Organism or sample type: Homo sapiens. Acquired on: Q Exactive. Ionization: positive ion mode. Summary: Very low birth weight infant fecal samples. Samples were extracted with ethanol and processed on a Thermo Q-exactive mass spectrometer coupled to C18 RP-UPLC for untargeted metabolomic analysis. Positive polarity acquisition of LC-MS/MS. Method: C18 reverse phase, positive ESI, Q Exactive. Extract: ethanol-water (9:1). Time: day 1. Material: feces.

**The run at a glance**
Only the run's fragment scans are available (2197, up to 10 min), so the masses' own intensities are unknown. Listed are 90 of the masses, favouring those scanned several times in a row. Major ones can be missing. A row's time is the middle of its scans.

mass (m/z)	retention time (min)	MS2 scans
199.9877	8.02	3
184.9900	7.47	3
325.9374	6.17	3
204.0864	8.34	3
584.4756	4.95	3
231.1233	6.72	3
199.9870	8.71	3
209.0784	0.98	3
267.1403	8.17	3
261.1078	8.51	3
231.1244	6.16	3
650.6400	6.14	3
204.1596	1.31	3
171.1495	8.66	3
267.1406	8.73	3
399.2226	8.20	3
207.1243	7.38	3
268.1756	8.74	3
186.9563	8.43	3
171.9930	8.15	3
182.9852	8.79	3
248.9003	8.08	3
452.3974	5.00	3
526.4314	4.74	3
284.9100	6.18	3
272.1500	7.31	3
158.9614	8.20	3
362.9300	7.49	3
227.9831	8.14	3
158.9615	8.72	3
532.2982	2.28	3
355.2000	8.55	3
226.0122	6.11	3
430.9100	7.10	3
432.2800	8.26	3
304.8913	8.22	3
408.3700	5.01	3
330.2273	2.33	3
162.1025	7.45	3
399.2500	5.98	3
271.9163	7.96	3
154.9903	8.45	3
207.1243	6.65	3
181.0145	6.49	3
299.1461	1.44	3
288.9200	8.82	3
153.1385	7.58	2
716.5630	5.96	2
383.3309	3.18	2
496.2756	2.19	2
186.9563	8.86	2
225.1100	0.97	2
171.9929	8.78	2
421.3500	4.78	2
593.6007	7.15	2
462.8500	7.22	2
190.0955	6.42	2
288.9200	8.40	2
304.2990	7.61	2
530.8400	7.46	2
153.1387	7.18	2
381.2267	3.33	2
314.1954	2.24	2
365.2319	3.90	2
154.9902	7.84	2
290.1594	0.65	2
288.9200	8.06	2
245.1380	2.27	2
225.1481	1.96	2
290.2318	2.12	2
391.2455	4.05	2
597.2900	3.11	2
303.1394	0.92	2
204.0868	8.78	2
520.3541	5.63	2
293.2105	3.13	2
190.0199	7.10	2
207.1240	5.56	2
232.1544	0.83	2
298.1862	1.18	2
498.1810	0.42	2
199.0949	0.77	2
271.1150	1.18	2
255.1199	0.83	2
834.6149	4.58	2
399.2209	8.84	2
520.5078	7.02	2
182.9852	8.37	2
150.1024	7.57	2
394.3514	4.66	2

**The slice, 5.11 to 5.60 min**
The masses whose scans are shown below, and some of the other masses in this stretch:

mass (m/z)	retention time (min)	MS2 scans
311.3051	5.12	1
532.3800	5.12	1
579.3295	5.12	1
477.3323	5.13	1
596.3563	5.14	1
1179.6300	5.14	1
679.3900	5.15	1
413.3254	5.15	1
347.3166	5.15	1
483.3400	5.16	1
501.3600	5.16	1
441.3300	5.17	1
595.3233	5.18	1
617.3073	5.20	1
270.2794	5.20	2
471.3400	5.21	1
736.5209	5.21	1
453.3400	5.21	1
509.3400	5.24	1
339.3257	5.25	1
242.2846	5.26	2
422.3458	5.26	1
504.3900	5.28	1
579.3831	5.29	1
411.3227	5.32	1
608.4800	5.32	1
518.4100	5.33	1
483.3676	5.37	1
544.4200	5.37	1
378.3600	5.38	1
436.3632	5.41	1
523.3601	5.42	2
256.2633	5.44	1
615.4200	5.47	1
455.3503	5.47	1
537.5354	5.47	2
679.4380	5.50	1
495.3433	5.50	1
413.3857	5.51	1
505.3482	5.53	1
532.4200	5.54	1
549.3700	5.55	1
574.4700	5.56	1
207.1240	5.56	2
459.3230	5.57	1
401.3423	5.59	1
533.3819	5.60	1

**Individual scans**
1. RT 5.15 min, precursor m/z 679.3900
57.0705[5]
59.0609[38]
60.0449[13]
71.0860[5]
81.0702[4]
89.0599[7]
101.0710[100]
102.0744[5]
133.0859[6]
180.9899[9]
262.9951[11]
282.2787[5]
Small ions: 101.0710 C4H9N2O+, 89.0599 C4H9O2+, 71.0860 C5H11+, 60.0449 C2H6NO+, 59.0609 C2H7N2+.

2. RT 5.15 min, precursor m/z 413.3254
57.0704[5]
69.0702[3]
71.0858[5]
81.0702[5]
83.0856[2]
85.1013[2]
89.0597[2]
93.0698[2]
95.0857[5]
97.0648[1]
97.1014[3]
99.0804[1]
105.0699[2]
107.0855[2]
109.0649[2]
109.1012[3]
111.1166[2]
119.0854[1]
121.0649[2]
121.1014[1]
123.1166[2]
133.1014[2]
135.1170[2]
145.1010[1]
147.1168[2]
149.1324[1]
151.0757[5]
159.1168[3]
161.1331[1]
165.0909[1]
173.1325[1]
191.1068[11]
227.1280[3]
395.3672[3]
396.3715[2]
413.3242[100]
Composition C22H46NaO5+; not identified further. (p = 0.93). Likely class: Organooxygen compounds. Another ion of the same compound would help confirm this.
Fragment ions: 57.0704: C4H9+ | 69.0702: C5H9+ | 71.0858: C5H11+ | 81.0702: C6H9+ | 83.0856: C6H11+ | 85.1013: C6H13+ | 93.0698: C7H9+ | 95.0857: C7H11+ | 97.0648: C6H9O+ | 97.1014: C7H13+ | 99.0804: C6H11O+ | 105.0699: C8H9+ | 107.0855: C8H11+ | 109.0649: C7H9O+ | 109.1012: C8H13+ | 111.1166: C8H15+ | 119.0854: C9H11+ | 121.0649: C8H9O+ | 121.1014: C9H13+ | 123.1166: C9H15+ | 133.1014: C10H13+ | 135.1170: C10H15+ | 145.1010: C11H13+ | 147.1168: C11H15+ | 149.1324: C11H17+ | 159.1168: C12H15+ | 161.1331: C12H17+ | 173.1325: C13H17+ | 413.3242: precursor

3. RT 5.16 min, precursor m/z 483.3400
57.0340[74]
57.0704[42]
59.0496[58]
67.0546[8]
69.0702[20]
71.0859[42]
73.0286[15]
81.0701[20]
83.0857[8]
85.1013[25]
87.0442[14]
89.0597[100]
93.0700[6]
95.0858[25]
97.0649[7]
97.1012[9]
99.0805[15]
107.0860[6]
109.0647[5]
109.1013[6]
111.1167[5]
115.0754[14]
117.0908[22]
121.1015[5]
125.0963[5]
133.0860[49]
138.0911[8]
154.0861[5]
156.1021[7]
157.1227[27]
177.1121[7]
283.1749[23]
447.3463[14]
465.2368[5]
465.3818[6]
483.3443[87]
Small ions: 111.1167 C8H15+, 109.1013 C8H13+, 107.0860 C8H11+, 97.1012 C7H13+, 95.0858 C7H11+, 93.0700 C7H9+, 89.0597 C4H9O2+, 87.0442 C4H7O2+, 85.1013 C6H13+, 83.0857 C6H11+, 81.0701 C6H9+, 73.0286 C3H5O2+, 71.0859 C5H11+, 69.0702 C5H9+, 67.0546 C5H7+, 59.0496 C3H7O+, 57.0704 C4H9+, 57.0340 C3H5O+.

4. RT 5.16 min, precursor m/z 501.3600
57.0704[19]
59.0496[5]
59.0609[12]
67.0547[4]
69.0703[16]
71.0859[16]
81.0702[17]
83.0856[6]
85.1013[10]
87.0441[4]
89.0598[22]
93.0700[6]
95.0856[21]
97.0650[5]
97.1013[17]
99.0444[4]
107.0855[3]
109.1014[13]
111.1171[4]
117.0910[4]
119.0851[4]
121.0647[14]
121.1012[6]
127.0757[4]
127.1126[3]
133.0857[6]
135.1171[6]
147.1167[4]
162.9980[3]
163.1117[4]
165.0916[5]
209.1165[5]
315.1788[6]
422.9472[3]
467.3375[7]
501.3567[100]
Small ions: 147.1167 C11H15+, 135.1171 C10H15+, 127.1126 C8H15O+, 121.1012 C9H13+, 119.0851 C9H11+, 111.1171 C8H15+, 109.1014 C8H13+, 107.0855 C8H11+, 97.1013 C7H13+, 95.0856 C7H11+, 93.0700 C7H9+, 89.0598 C4H9O2+, 87.0441 C4H7O2+, 85.1013 C6H13+, 83.0856 C6H11+, 81.0702 C6H9+, 71.0859 C5H11+, 69.0703 C5H9+, 67.0547 C5H7+, 59.0609 C2H7N2+, 59.0496 C3H7O+, 57.0704 C4H9+.

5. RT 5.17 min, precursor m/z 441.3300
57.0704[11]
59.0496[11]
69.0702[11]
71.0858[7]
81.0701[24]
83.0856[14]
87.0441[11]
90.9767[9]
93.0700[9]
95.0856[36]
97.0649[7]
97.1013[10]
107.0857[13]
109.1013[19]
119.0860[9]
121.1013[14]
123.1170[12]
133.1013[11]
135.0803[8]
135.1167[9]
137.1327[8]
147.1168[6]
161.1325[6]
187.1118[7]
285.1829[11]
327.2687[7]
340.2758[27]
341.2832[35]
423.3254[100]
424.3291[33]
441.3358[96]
Small ions: 161.1325 C12H17+, 147.1168 C11H15+, 137.1327 C10H17+, 135.1167 C10H15+, 133.1013 C10H13+, 123.1170 C9H15+, 121.1013 C9H13+, 119.0860 C9H11+, 109.1013 C8H13+, 107.0857 C8H11+, 97.1013 C7H13+, 95.0856 C7H11+, 93.0700 C7H9+, 87.0441 C4H7O2+, 83.0856 C6H11+, 81.0701 C6H9+, 71.0858 C5H11+, 69.0702 C5H9+, 59.0496 C3H7O+, 57.0704 C4H9+.

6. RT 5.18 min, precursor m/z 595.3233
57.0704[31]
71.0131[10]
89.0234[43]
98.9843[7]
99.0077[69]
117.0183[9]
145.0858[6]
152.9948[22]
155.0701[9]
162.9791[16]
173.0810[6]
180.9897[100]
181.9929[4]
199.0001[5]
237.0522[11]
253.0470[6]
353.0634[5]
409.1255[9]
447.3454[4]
Best ion formula, uncertain: C28H52O11P+. (p = 0.65).
Fragment ions: 57.0704: C4H9+ | 71.0131: C3H3O2+ | 89.0234: C3H5O3+ | 98.9843: H4O4P+ | 99.0077: C4H3O3+ | 117.0183: C4H5O4+ | 145.0858: C7H13O3+ | 152.9948: C3H6O5P+ | 155.0701: C8H11O3+ | 162.9791: C4H4O5P+ | 173.0810: C8H13O4+ | 180.9897: C4H6O6P+ | 199.0001: C4H8O7P+ | 237.0522: C8H14O6P+ | 253.0470: C8H14O7P+ | 353.0634: C12H18O10P+ | 409.1255: C16H26O10P+ (C12H26O lost)

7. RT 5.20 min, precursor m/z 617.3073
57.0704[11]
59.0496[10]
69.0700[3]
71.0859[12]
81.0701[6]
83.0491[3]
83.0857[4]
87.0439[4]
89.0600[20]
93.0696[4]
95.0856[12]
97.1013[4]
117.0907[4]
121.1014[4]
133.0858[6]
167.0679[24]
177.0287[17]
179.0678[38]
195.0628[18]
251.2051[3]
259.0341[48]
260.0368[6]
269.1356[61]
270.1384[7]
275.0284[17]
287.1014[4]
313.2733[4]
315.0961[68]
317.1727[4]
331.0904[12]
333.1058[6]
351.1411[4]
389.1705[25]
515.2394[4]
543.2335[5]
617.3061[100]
Small ions: 121.1014 C9H13+, 97.1013 C7H13+, 95.0856 C7H11+, 93.0696 C7H9+, 89.0600 C4H9O2+, 87.0439 C4H7O2+, 83.0857 C6H11+, 81.0701 C6H9+, 71.0859 C5H11+, 59.0496 C3H7O+, 57.0704 C4H9+.

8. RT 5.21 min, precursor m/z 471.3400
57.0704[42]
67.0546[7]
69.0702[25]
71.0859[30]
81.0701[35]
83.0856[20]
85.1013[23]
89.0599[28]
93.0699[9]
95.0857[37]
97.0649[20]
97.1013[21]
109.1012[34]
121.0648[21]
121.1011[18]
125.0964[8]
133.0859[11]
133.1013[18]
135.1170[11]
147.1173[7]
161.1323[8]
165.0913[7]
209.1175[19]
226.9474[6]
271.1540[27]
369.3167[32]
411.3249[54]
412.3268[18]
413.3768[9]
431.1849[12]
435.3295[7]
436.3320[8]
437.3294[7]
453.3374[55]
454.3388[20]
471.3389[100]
Small ions: 161.1323 C12H17+, 147.1173 C11H15+, 135.1170 C10H15+, 133.1013 C10H13+, 121.1011 C9H13+, 109.1012 C8H13+, 97.1013 C7H13+, 95.0857 C7H11+, 93.0699 C7H9+, 89.0599 C4H9O2+, 85.1013 C6H13+, 83.0856 C6H11+, 81.0701 C6H9+, 71.0859 C5H11+, 69.0702 C5H9+, 67.0546 C5H7+, 57.0704 C4H9+.

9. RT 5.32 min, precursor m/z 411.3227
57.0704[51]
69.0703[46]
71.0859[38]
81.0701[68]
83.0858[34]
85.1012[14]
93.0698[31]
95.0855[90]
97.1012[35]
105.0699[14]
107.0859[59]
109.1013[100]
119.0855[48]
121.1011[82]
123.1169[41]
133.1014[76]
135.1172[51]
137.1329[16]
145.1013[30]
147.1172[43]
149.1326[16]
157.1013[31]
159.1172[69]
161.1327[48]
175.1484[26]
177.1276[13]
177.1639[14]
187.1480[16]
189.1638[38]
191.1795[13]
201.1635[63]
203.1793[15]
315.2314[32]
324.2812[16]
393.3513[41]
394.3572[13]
Best ion formula, uncertain: C28H43O2+. A better scan would help confirm this. (p = 0.87).
Fragment ions: 57.0704: C4H9+ | 69.0703: C5H9+ | 71.0859: C5H11+ | 81.0701: C6H9+ | 83.0858: C6H11+ | 85.1012: C6H13+ | 93.0698: C7H9+ | 95.0855: C7H11+ | 97.1012: C7H13+ | 105.0699: C8H9+ | 107.0859: C8H11+ | 109.1013: C8H13+ | 119.0855: C9H11+ | 121.1011: C9H13+ | 123.1169: C9H15+ | 133.1014: C10H13+ | 135.1172: C10H15+ | 137.1329: C10H17+ | 145.1013: C11H13+ | 147.1172: C11H15+ | 149.1326: C11H17+ | 157.1013: C12H13+ | 159.1172: C12H15+ | 161.1327: C12H17+ | 175.1484: C13H19+ | 177.1276: C12H17O+ | 177.1639: C13H21+ | 187.1480: C14H19+ | 189.1638: C14H21+ | 191.1795: C14H23+ | 201.1635: C15H21+ | 203.1793: C15H23+ | 315.2314: C21H31O2+ (C7H12 lost) | 324.2812: C24H36+•

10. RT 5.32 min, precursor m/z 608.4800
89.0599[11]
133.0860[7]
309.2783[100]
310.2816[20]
Small ions: 89.0599 C4H9O2+. Tentative formulas, best first: C36H67NO4P+, score 0.18.

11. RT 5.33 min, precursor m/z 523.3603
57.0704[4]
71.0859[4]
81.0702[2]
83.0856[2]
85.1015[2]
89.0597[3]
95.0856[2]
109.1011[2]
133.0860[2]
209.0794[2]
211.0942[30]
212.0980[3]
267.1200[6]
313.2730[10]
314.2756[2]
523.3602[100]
Best ion formula, uncertain: C28H52NaO7+.
Fragment ions: 57.0704: C4H9+ | 71.0859: C5H11+ | 81.0702: C6H9+ | 83.0856: C6H11+ | 85.1015: C6H13+ | 95.0856: C7H11+ | 109.1011: C8H13+ | 209.0794: C9H14NaO4+ | 211.0942: C9H16NaO4+ | 267.1200: C12H20NaO5+ | 313.2730: C19H37O3+ | 523.3602: precursor

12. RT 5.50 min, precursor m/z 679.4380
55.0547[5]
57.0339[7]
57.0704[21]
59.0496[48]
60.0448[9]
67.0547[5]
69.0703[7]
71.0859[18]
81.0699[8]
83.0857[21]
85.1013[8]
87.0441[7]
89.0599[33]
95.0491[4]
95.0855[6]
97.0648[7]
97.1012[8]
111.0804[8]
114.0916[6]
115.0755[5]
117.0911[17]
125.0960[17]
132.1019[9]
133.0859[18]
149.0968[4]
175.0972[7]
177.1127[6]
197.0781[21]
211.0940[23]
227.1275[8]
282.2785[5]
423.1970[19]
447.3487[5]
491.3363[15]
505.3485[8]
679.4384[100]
Best ion formula, uncertain: C36H64NaO10+.
Fragment ions: 55.0547: C4H7+ | 57.0339: C3H5O+ | 57.0704: C4H9+ | 59.0496: C3H7O+ | 67.0547: C5H7+ | 69.0703: C5H9+ | 71.0859: C5H11+ | 81.0699: C6H9+ | 83.0857: C6H11+ | 85.1013: C6H13+ | 87.0441: C4H7O2+ | 95.0491: C6H7O+ | 95.0855: C7H11+ | 97.0648: C6H9O+ | 97.1012: C7H13+ | 111.0804: C7H11O+ | 115.0755: C6H11O2+ | 117.0911: C6H13O2+ | 125.0960: C8H13O+ | 149.0968: C10H13O+ | 175.0972: C8H15O4+ | 197.0781: C8H14NaO4+ | 211.0940: C9H16NaO4+ | 227.1275: C12H19O4+ | 423.1970: C20H32NaO8+ | 447.3487: C28H47O4+ | 505.3485: C28H50NaO6+ (C8H14O4 lost) | 679.4384: precursor

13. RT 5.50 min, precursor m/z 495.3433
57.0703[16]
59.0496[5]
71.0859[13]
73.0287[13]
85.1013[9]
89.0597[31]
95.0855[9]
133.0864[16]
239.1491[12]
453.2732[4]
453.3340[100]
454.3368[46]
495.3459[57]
Likely formula C30H48O4 ([M+Na]+, ion C30H48NaO4+). (p = 0.76).
Fragment ions: 57.0703: C4H9+ | 59.0496: C3H7O+ | 71.0859: C5H11+ | 73.0287: C3H5O2+ | 85.1013: C6H13+ | 95.0855: C7H11+ | 453.3340: C28H46NaO3+ (C2H2O lost) | 495.3459: precursor
Chance of each structure for C30H48O4 [M+Na]+: CC(=O)Oc1cccc(CC=C(C)CCCC(C)CCCC(C)CCCC(C)C)c1OC(C)=O, p=8% | CC(=O)Oc1ccc(CC=C(C)CCCC(C)CCCC(C)CCCC(C)C)cc1OC(C)=O, p=6% | CC(=O)Oc1ccc(OC(C)=O)c(CC=C(C)CCCC(C)CCCC(C)CCCC(C)C)c1, p=5% | none of these, p=81%

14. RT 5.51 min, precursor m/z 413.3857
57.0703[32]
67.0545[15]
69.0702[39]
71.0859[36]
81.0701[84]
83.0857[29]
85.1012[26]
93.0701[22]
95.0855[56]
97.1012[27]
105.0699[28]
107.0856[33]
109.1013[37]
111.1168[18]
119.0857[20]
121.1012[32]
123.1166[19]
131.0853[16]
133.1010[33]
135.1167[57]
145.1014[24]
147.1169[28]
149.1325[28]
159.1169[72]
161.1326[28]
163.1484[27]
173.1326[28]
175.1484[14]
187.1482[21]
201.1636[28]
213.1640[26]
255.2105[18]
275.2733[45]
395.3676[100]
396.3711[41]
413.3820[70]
Small ions: 173.1326 C13H17+, 163.1484 C12H19+, 161.1326 C12H17+, 159.1169 C12H15+, 149.1325 C11H17+, 147.1169 C11H15+, 145.1014 C11H13+, 135.1167 C10H15+, 133.1010 C10H13+, 131.0853 C10H11+, 123.1166 C9H15+, 121.1012 C9H13+, 119.0857 C9H11+, 111.1168 C8H15+, 109.1013 C8H13+, 107.0856 C8H11+, 105.0699 C8H9+, 97.1012 C7H13+, 95.0855 C7H11+, 93.0701 C7H9+, 85.1012 C6H13+, 83.0857 C6H11+, 81.0701 C6H9+, 71.0859 C5H11+, 69.0702 C5H9+, 67.0545 C5H7+, 57.0703 C4H9+.

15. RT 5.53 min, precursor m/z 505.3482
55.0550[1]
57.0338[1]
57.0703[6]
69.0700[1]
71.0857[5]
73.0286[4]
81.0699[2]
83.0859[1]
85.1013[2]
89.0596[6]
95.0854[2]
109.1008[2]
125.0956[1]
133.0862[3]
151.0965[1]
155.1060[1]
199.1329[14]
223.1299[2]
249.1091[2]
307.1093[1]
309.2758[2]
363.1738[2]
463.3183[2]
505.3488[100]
Likely formula C28H50O6 ([M+Na]+, ion C28H50NaO6+). Another ion of the same compound would help confirm this. (p = 0.76).
Fragment ions: 55.0550: C4H7+ | 57.0338: C3H5O+ | 57.0703: C4H9+ | 69.0700: C5H9+ | 71.0857: C5H11+ | 73.0286: C3H5O2+ | 81.0699: C6H9+ | 83.0859: C6H11+ | 85.1013: C6H13+ | 95.0854: C7H11+ | 109.1008: C8H13+ | 125.0956: C8H13O+ | 151.0965: C6H15O4+ | 155.1060: C9H15O2+ | 199.1329: C11H19O3+ | 223.1299: C11H20NaO3+ | 249.1091: C12H18NaO4+ | 309.2758: C18H38NaO2+ (C10H12O4 lost) | 505.3488: precursor

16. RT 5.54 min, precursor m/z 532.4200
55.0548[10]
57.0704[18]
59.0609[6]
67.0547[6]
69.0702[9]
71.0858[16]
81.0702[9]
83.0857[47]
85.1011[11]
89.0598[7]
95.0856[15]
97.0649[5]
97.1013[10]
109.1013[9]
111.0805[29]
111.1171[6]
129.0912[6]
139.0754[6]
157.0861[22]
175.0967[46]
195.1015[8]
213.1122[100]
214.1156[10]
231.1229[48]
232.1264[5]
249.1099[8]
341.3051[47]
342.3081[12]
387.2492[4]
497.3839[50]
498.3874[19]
Likely formula C29H54O7 ([M+NH4]+, ion C29H58NO7+). (p = 0.94). Likely class: Glycerolipids.
Fragment ions: 55.0548: C4H7+ | 57.0704: C4H9+ | 67.0547: C5H7+ | 69.0702: C5H9+ | 71.0858: C5H11+ | 81.0702: C6H9+ | 83.0857: C6H11+ | 85.1011: C6H13+ | 95.0856: C7H11+ | 97.0649: C6H9O+ | 97.1013: C7H13+ | 109.1013: C8H13+ | 111.0805: C7H11O+ | 111.1171: C8H15+ | 129.0912: C7H13O2+ | 139.0754: C8H11O2+ | 157.0861: C8H13O3+ | 175.0967: C8H15O4+ | 195.1015: C11H15O3+ | 213.1122: C11H17O4+ | 231.1229: C11H19O5+ | 341.3051: C21H41O3+ (C8H17NO4 lost) | 497.3839: C29H53O6+ (H2O + NH3 lost)

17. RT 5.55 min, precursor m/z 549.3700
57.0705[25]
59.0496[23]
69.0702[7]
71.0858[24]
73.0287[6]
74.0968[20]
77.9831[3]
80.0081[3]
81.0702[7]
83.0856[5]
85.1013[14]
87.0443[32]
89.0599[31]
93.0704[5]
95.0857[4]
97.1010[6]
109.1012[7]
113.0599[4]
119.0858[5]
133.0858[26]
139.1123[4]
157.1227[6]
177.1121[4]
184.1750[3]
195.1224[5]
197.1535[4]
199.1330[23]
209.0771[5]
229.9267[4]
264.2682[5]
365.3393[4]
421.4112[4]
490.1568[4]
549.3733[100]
Small ions: 157.1227 C9H17O2+, 139.1123 C9H15O+, 119.0858 C9H11+, 109.1012 C8H13+, 97.1010 C7H13+, 95.0857 C7H11+, 93.0704 C7H9+, 89.0599 C4H9O2+, 87.0443 C4H7O2+, 85.1013 C6H13+, 83.0856 C6H11+, 81.0702 C6H9+, 74.0968 C4H12N+, 73.0287 C3H5O2+, 71.0858 C5H11+, 69.0702 C5H9+, 59.0496 C3H7O+, 57.0705 C4H9+.

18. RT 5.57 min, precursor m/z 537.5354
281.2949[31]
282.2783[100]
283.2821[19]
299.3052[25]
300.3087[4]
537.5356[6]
[M+H]+ of C34H68N2O2; a weak lead is N-[2-(hexadecanoylamino)ethyl]hexadecanamide, CCCCCCCCCCCCCCCC(=O)NCCNC(=O)CCCCCCCCCCCCCCC or something close to it. (p = 0.68). Likely class: Fatty Acyls.
Fragment ions: 281.2949: C18H37N2+ | 282.2783: C18H36NO+ | 299.3052: C18H39N2O+ | 537.5356: precursor

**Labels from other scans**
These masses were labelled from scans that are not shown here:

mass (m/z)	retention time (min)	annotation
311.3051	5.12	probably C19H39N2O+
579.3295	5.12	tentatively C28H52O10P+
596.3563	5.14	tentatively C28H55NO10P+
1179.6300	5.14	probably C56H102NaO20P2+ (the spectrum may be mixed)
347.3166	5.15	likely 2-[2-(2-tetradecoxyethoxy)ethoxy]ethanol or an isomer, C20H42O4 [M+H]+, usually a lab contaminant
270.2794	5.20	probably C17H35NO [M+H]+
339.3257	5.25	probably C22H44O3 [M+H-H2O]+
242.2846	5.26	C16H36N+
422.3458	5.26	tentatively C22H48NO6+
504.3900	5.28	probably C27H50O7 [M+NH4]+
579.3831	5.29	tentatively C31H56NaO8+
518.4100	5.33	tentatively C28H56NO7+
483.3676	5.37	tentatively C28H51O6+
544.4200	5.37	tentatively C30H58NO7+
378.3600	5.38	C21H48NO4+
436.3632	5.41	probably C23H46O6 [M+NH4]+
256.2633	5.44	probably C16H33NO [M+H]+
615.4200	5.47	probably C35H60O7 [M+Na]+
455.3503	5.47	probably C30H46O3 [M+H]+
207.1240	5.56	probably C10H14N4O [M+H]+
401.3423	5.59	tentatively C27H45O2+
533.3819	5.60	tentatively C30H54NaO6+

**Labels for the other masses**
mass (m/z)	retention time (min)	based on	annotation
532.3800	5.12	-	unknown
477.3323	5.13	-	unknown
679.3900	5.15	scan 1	unknown
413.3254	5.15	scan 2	probably C22H46NaO5+
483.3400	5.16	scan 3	unknown
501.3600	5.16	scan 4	unknown
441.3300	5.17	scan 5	unknown
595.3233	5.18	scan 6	tentatively C28H52O11P+
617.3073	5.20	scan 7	unknown
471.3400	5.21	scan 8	unknown
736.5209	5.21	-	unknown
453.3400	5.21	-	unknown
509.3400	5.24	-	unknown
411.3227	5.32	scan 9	tentatively C28H43O2+
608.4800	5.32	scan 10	unknown
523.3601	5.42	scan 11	tentatively C28H52NaO7+
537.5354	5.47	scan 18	tentatively N-[2-(hexadecanoylamino)ethyl]hexadecanamide or an isomer, C34H68N2O2 [M+H]+, usually a lab contaminant
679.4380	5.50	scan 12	tentatively C36H64NaO10+
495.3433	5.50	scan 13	probably C30H48O4 [M+Na]+
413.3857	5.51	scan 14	unknown
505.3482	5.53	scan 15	probably C28H50O6 [M+Na]+
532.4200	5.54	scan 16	probably C29H54O7 [M+NH4]+
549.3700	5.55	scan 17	unknown
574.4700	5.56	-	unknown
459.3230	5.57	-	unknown